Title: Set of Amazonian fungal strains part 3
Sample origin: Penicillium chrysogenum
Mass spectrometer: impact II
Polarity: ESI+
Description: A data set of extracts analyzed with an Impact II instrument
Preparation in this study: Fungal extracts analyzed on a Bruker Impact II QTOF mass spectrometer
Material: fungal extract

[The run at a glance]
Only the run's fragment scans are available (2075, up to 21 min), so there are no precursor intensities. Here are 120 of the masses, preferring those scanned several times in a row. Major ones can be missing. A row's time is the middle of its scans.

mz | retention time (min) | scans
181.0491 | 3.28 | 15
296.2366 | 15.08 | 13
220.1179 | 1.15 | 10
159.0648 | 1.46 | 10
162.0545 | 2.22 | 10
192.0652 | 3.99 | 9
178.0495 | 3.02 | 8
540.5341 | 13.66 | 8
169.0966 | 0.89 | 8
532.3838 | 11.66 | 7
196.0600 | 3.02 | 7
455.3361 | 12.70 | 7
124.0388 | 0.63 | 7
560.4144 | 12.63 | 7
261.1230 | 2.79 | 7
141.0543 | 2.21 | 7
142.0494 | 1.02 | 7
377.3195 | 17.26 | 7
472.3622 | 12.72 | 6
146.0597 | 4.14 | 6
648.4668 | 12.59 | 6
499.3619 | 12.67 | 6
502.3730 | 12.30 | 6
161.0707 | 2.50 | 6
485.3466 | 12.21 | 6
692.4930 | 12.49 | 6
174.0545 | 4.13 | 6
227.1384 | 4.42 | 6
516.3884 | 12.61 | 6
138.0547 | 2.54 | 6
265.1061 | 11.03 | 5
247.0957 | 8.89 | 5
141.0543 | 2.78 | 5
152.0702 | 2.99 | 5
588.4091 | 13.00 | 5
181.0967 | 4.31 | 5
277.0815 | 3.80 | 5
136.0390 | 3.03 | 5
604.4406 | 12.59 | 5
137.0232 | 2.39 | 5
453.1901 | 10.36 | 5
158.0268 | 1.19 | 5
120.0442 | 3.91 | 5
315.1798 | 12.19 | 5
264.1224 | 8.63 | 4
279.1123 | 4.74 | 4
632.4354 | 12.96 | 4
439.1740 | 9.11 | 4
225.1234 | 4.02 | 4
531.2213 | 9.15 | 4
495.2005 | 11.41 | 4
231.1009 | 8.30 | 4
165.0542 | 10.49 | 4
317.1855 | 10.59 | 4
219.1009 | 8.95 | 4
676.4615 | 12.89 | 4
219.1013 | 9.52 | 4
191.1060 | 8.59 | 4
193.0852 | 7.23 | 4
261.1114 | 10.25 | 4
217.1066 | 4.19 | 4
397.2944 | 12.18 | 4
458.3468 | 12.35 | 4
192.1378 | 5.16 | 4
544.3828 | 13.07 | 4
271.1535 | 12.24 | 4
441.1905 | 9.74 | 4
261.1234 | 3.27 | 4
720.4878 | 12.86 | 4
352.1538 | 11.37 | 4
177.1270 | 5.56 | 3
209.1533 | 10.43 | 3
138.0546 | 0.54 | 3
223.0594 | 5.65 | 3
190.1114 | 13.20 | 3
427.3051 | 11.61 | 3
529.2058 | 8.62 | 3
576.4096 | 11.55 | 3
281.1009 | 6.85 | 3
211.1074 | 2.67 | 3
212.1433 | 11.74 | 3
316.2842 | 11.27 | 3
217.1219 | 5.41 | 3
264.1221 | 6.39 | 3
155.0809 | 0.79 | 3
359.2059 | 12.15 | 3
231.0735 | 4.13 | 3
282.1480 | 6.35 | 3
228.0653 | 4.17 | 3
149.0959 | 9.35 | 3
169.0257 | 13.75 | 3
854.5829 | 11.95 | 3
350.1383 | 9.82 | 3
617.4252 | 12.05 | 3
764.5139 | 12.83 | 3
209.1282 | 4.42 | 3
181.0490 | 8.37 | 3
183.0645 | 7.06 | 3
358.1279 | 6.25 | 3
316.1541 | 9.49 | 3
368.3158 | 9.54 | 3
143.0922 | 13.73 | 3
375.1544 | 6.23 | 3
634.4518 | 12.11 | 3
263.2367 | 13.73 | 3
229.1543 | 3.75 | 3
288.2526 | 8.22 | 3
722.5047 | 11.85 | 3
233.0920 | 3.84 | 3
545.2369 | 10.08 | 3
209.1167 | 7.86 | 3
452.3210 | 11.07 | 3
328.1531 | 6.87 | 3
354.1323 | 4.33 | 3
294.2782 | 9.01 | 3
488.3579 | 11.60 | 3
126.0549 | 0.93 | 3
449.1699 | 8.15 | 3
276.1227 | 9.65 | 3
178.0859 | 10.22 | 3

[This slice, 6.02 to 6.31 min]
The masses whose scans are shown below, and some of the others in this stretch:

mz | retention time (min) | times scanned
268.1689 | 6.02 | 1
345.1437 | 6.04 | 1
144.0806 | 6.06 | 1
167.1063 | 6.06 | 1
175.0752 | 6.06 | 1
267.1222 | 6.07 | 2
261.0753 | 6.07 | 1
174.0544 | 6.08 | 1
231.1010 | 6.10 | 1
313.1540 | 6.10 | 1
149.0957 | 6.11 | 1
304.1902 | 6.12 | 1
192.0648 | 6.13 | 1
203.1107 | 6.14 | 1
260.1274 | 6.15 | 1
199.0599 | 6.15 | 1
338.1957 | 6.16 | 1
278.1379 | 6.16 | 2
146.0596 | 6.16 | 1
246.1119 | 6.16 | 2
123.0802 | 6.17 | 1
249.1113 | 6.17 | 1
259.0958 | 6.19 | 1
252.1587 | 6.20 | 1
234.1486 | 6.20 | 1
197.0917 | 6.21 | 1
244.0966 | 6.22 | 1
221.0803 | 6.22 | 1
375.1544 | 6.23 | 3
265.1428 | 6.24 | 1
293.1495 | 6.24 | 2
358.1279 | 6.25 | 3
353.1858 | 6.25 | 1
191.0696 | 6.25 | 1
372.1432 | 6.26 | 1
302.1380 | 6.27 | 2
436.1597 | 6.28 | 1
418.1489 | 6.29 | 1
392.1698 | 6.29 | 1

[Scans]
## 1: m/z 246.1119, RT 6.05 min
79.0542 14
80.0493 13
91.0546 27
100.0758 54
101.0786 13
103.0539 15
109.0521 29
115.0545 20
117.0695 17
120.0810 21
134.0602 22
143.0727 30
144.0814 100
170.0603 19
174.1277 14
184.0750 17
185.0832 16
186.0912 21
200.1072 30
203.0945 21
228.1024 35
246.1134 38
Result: Ion formula C14H16NO3+; adduct and structure open. Estimated probability 1.00.

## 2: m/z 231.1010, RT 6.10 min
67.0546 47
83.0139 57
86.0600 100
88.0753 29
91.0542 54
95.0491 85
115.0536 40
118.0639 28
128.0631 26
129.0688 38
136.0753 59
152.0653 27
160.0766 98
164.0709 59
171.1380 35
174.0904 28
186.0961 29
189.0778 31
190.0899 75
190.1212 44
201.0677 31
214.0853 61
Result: Fragment formulas: 115.0536 C9H7+, 95.0491 C6H7O+, 91.0542 C7H7+, 67.0546 C5H7+. Tentative composition C14H15O3+. Some main peaks are unassigned, so the spectrum may be mixed.

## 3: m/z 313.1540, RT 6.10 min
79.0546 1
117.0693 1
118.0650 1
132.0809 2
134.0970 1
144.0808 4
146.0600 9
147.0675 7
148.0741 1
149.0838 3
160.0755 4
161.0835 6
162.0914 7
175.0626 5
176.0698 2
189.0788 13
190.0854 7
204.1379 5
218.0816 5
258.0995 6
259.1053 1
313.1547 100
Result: C18H21N2O3+; most likely C18H20N2O3 as [M+H]+. No structure assigned. Estimated probability 0.87.
Chance of each structure for C18H20N2O3 [M+H]+:
- 25CN-NBOH, COc1cc(CCNCc2ccccc2O)c(OC)cc1C#N: 0.24
- COc1cc2c(cc1OC)CN(C(=O)Nc1ccccc1)CC2: 0.04
- other: 0.72

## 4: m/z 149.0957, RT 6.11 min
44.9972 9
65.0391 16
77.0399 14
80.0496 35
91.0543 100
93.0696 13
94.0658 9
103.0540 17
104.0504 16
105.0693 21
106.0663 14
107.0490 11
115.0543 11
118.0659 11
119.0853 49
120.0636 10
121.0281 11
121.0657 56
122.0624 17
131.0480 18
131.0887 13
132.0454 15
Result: Ion formula C10H13O+; adduct and structure open. Estimated probability 1.00.
Chance of each structure for C10H12O [M+H]+:
- Mesitaldehyde, Cc1cc(C)c(C=O)c(C)c1: 0.10
- Anethole, CC=Cc1ccc(OC)cc1: 0.04
- other: 0.86

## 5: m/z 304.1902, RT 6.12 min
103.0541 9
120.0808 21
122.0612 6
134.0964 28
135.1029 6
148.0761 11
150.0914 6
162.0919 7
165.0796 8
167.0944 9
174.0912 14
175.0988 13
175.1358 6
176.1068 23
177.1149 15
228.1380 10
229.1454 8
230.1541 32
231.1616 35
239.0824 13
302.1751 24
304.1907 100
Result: Ion formula C18H26NO3+; adduct and structure open. Estimated probability 0.97.

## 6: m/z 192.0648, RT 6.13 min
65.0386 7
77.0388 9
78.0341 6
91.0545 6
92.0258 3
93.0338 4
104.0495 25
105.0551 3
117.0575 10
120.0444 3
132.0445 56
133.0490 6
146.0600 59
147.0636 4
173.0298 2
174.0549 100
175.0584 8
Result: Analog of Procodazole (O=C(O)CCc1nc2ccccc2[nH]1); mass difference +0.9840, +O -HN. Formula C10H9NO3, [M+H]+. Most simply NH replaced by O (such as amide to acid), position undetermined. The link is tentative.

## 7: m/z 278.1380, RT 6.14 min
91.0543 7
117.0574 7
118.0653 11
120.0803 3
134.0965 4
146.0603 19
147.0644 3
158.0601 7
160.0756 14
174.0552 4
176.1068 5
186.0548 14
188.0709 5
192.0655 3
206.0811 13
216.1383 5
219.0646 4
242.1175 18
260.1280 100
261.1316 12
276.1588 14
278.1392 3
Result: Peaks explained: 260.1280 C15H18NO3+, 146.0603 C9H8NO+. C15H20NO4+; most likely C15H19NO4 as [M+H]+. No structure assigned. Estimated probability 0.95.

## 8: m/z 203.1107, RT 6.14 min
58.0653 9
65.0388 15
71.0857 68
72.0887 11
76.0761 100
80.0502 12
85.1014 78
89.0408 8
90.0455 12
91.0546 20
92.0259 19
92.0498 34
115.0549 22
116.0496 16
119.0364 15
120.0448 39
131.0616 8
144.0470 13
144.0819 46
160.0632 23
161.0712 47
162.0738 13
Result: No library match. No confident formula. Low-mass fragments fit 85.1014 C6H13+, 76.0761 C3H10NO+, 71.0857 C5H11+.

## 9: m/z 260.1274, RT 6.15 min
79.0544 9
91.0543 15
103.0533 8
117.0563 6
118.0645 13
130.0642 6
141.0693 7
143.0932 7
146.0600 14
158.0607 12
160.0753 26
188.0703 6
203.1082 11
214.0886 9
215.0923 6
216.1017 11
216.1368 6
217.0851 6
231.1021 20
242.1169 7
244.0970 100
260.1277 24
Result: Elutes with scan 7, and together they fit one molecule, C15H19NO4, as [M+H]+ there and [M+H-H2O]+ here. That would make the ion C15H18NO3+.

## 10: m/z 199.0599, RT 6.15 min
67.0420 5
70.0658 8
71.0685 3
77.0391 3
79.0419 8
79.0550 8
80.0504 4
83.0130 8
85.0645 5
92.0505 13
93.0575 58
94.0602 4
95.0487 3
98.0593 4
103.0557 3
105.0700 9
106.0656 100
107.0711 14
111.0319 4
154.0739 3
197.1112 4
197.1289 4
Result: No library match. No confident formula. Low-mass fragments fit 106.0656 C7H8N+, 92.0505 C6H6N+, 83.0130 C4H3O2+, 79.0550 C6H7+.

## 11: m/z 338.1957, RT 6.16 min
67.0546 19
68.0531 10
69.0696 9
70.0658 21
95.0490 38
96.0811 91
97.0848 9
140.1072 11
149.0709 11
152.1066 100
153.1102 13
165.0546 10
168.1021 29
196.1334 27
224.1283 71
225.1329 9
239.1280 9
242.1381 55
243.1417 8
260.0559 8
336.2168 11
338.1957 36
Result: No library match. Candidate ion formulas, none certain: C18H28NO5+ 0.64. Under C18H28NO5+: peaks explained: 242.1381 C12H20NO4+, 224.1283 C12H18NO3+, 152.1066 C9H14NO+, 96.0811 C6H10N+.

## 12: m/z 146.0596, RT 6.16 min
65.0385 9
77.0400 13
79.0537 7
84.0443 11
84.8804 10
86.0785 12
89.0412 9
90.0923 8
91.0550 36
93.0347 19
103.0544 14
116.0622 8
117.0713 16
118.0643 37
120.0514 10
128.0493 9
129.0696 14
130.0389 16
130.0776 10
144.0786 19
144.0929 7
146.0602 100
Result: Ion formula C9H8NO+; adduct and structure open. May be an in-source fragment.

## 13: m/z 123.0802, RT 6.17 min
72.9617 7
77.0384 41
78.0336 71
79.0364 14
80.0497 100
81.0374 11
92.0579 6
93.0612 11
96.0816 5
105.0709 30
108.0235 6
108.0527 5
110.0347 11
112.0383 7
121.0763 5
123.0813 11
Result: Fragments: 105.0709 C8H9+, 77.0384 C6H5+. C8H11O+; most likely C8H10O as [M+H]+. No structure assigned. Some main peaks are unassigned, so the spectrum may be mixed.

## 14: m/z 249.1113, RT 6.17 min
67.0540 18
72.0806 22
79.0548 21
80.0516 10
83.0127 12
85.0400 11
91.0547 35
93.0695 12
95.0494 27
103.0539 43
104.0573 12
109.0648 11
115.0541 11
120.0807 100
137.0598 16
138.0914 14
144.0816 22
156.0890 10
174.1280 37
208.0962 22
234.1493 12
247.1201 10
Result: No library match. No confident formula. Losses from the precursor: C6H10O4 to 103.0539. Low-mass fragments fit 120.0807 C8H10N+, 103.0539 C8H7+, 95.0494 C6H7O+, 91.0547 C7H7+, 72.0806 C4H10N+. Often a marker: 120.0807 (phenylalanine immonium), 91.0547 (benzyl or tropylium); isomers are possible.

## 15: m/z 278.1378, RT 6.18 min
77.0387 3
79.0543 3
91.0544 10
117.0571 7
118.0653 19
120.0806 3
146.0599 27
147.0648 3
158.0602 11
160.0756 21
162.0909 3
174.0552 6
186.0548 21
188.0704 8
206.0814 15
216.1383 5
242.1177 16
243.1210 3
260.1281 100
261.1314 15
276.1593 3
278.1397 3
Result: Assigned product ions: 260.1281 C15H18NO3+, 160.0756 C10H10NO+, 146.0599 C9H8NO+, 118.0653 C8H8N+. C15H20NO4+; most likely C15H19NO4 as [M+H]+. No structure assigned. Estimated probability 0.93.

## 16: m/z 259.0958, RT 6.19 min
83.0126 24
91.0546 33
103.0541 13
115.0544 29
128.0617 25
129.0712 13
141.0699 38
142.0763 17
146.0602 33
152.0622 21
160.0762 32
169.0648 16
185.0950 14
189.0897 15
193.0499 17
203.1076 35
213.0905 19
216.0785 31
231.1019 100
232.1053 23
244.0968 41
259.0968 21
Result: Assigned ions: 231.1019 C14H15O3+, 141.0699 C11H9+. Ion formula C15H15O4+; adduct and structure open. Estimated probability 0.99.

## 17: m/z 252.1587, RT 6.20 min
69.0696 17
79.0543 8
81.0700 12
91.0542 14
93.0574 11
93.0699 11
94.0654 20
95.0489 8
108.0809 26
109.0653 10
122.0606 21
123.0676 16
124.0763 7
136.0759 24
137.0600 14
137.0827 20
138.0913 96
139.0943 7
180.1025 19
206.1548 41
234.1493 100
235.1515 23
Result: C14H22NO3+; most likely C14H21NO3 as [M+H]+. No structure assigned. Estimated probability 0.94.

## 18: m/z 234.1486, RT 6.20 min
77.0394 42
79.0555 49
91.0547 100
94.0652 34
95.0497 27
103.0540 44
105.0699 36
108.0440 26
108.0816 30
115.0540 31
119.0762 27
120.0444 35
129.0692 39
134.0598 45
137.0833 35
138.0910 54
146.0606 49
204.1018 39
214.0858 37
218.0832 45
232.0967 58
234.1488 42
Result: Tentative composition C14H20NO2+. Estimated probability 0.84.

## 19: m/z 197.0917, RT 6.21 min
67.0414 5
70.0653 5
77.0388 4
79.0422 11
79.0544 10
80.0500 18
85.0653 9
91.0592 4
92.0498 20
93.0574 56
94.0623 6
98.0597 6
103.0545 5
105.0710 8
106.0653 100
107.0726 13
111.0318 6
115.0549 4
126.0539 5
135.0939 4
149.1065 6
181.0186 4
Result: C9H13N2O3+; most likely C9H12N2O3 as [M+H]+. No structure assigned. Estimated probability 0.72.

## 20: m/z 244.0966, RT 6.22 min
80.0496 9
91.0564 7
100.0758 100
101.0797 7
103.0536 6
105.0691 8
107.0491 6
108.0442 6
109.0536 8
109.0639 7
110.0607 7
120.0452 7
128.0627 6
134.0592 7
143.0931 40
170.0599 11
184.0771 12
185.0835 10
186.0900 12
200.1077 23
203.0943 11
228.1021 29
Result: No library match. No confident formula. Losses from the precursor: CO2 to 200.1077, C2H4O2 to 184.0771. Low-mass fragments fit 110.0607 C6H8NO+, 105.0691 C8H9+, 103.0536 C8H7+, 80.0496 C5H6N+.

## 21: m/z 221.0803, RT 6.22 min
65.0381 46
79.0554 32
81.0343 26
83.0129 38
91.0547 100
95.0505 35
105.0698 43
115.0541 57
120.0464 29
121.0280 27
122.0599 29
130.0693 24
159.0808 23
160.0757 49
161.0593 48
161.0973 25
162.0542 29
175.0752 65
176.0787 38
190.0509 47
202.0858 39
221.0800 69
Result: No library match. No confident formula. Losses from the precursor: CH2O2 to 175.0752, C2H4O2 to 161.0593. Low-mass fragments fit 115.0541 C9H7+, 105.0698 C8H9+, 91.0547 C7H7+, 83.0129 C4H3O2+, 65.0381 C5H5+. Often a marker: 91.0547 (benzyl or tropylium); isomers are possible.

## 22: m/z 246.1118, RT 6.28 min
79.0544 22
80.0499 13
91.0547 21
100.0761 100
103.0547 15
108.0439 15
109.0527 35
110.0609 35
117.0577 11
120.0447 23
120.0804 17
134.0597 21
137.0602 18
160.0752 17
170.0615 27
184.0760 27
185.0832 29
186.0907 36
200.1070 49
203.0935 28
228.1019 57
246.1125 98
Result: Assigned ions: 228.1019 C14H14NO2+, 200.1070 C13H14NO+, 186.0907 C12H12NO+, 184.0760 C12H10NO+, 110.0609 C6H8NO+, 100.0761 C5H10NO+. Ion formula C14H16NO3+; adduct and structure open. Estimated probability 1.00.

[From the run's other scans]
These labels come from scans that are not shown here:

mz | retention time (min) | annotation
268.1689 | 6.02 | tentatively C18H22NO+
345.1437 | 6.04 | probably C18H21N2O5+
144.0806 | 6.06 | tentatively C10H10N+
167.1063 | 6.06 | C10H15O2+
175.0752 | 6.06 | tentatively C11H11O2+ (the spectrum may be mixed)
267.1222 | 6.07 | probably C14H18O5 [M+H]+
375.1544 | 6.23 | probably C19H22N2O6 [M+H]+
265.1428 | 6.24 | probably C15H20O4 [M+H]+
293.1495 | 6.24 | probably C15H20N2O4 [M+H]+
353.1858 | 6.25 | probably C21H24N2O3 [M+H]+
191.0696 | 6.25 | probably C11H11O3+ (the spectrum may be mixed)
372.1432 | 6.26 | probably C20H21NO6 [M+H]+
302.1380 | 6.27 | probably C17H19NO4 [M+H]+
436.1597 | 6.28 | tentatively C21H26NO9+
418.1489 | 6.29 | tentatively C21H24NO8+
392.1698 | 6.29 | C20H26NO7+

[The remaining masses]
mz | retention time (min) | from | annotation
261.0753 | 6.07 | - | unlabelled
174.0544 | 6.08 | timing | probably [M+H-H2O]+ of the molecule that gives 192.0648 (C10H9NO3)
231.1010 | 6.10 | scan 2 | tentatively C14H15O3+ (the spectrum may be mixed)
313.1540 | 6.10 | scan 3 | probably C18H20N2O3 [M+H]+
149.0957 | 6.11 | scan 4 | C10H13O+
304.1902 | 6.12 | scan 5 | C18H26NO3+
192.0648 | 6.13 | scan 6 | probably C10H9NO3 [M+H]+
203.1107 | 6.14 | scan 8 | unlabelled
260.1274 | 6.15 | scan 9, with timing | probably [M+H-H2O]+ of the molecule that gives 278.1379 (C15H19NO4)
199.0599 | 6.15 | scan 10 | unlabelled
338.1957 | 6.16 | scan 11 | unlabelled
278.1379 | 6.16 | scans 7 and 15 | probably C15H19NO4 [M+H]+
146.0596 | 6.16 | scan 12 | probably C9H8NO+
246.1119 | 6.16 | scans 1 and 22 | C14H16NO3+
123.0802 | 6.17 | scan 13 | probably C8H10O [M+H]+ (the spectrum may be mixed)
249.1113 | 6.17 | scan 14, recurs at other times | unlabelled (perhaps background, or a peak's tail)
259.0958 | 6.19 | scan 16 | C15H15O4+
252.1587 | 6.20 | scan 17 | probably C14H21NO3 [M+H]+
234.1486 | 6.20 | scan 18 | tentatively C14H20NO2+
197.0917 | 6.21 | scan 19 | probably C9H12N2O3 [M+H]+
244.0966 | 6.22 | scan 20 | unlabelled
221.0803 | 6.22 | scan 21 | unlabelled
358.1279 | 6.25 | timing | probably [M+H-NH3]+ of the molecule that gives 375.1544 (C19H22N2O6)

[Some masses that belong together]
- At 6.13 min, 2 masses probably come from one molecule, C10H9NO3: 192.0648 [M+H]+ and 174.0544 [M+H-H2O]+.
- At 6.16 min, 2 masses probably come from one molecule, C15H19NO4: 278.1379 [M+H]+ and 260.1274 [M+H-H2O]+.
- At 6.23 min, 2 masses probably come from one molecule, C19H22N2O6: 375.1544 [M+H]+ and 358.1279 [M+H-NH3]+.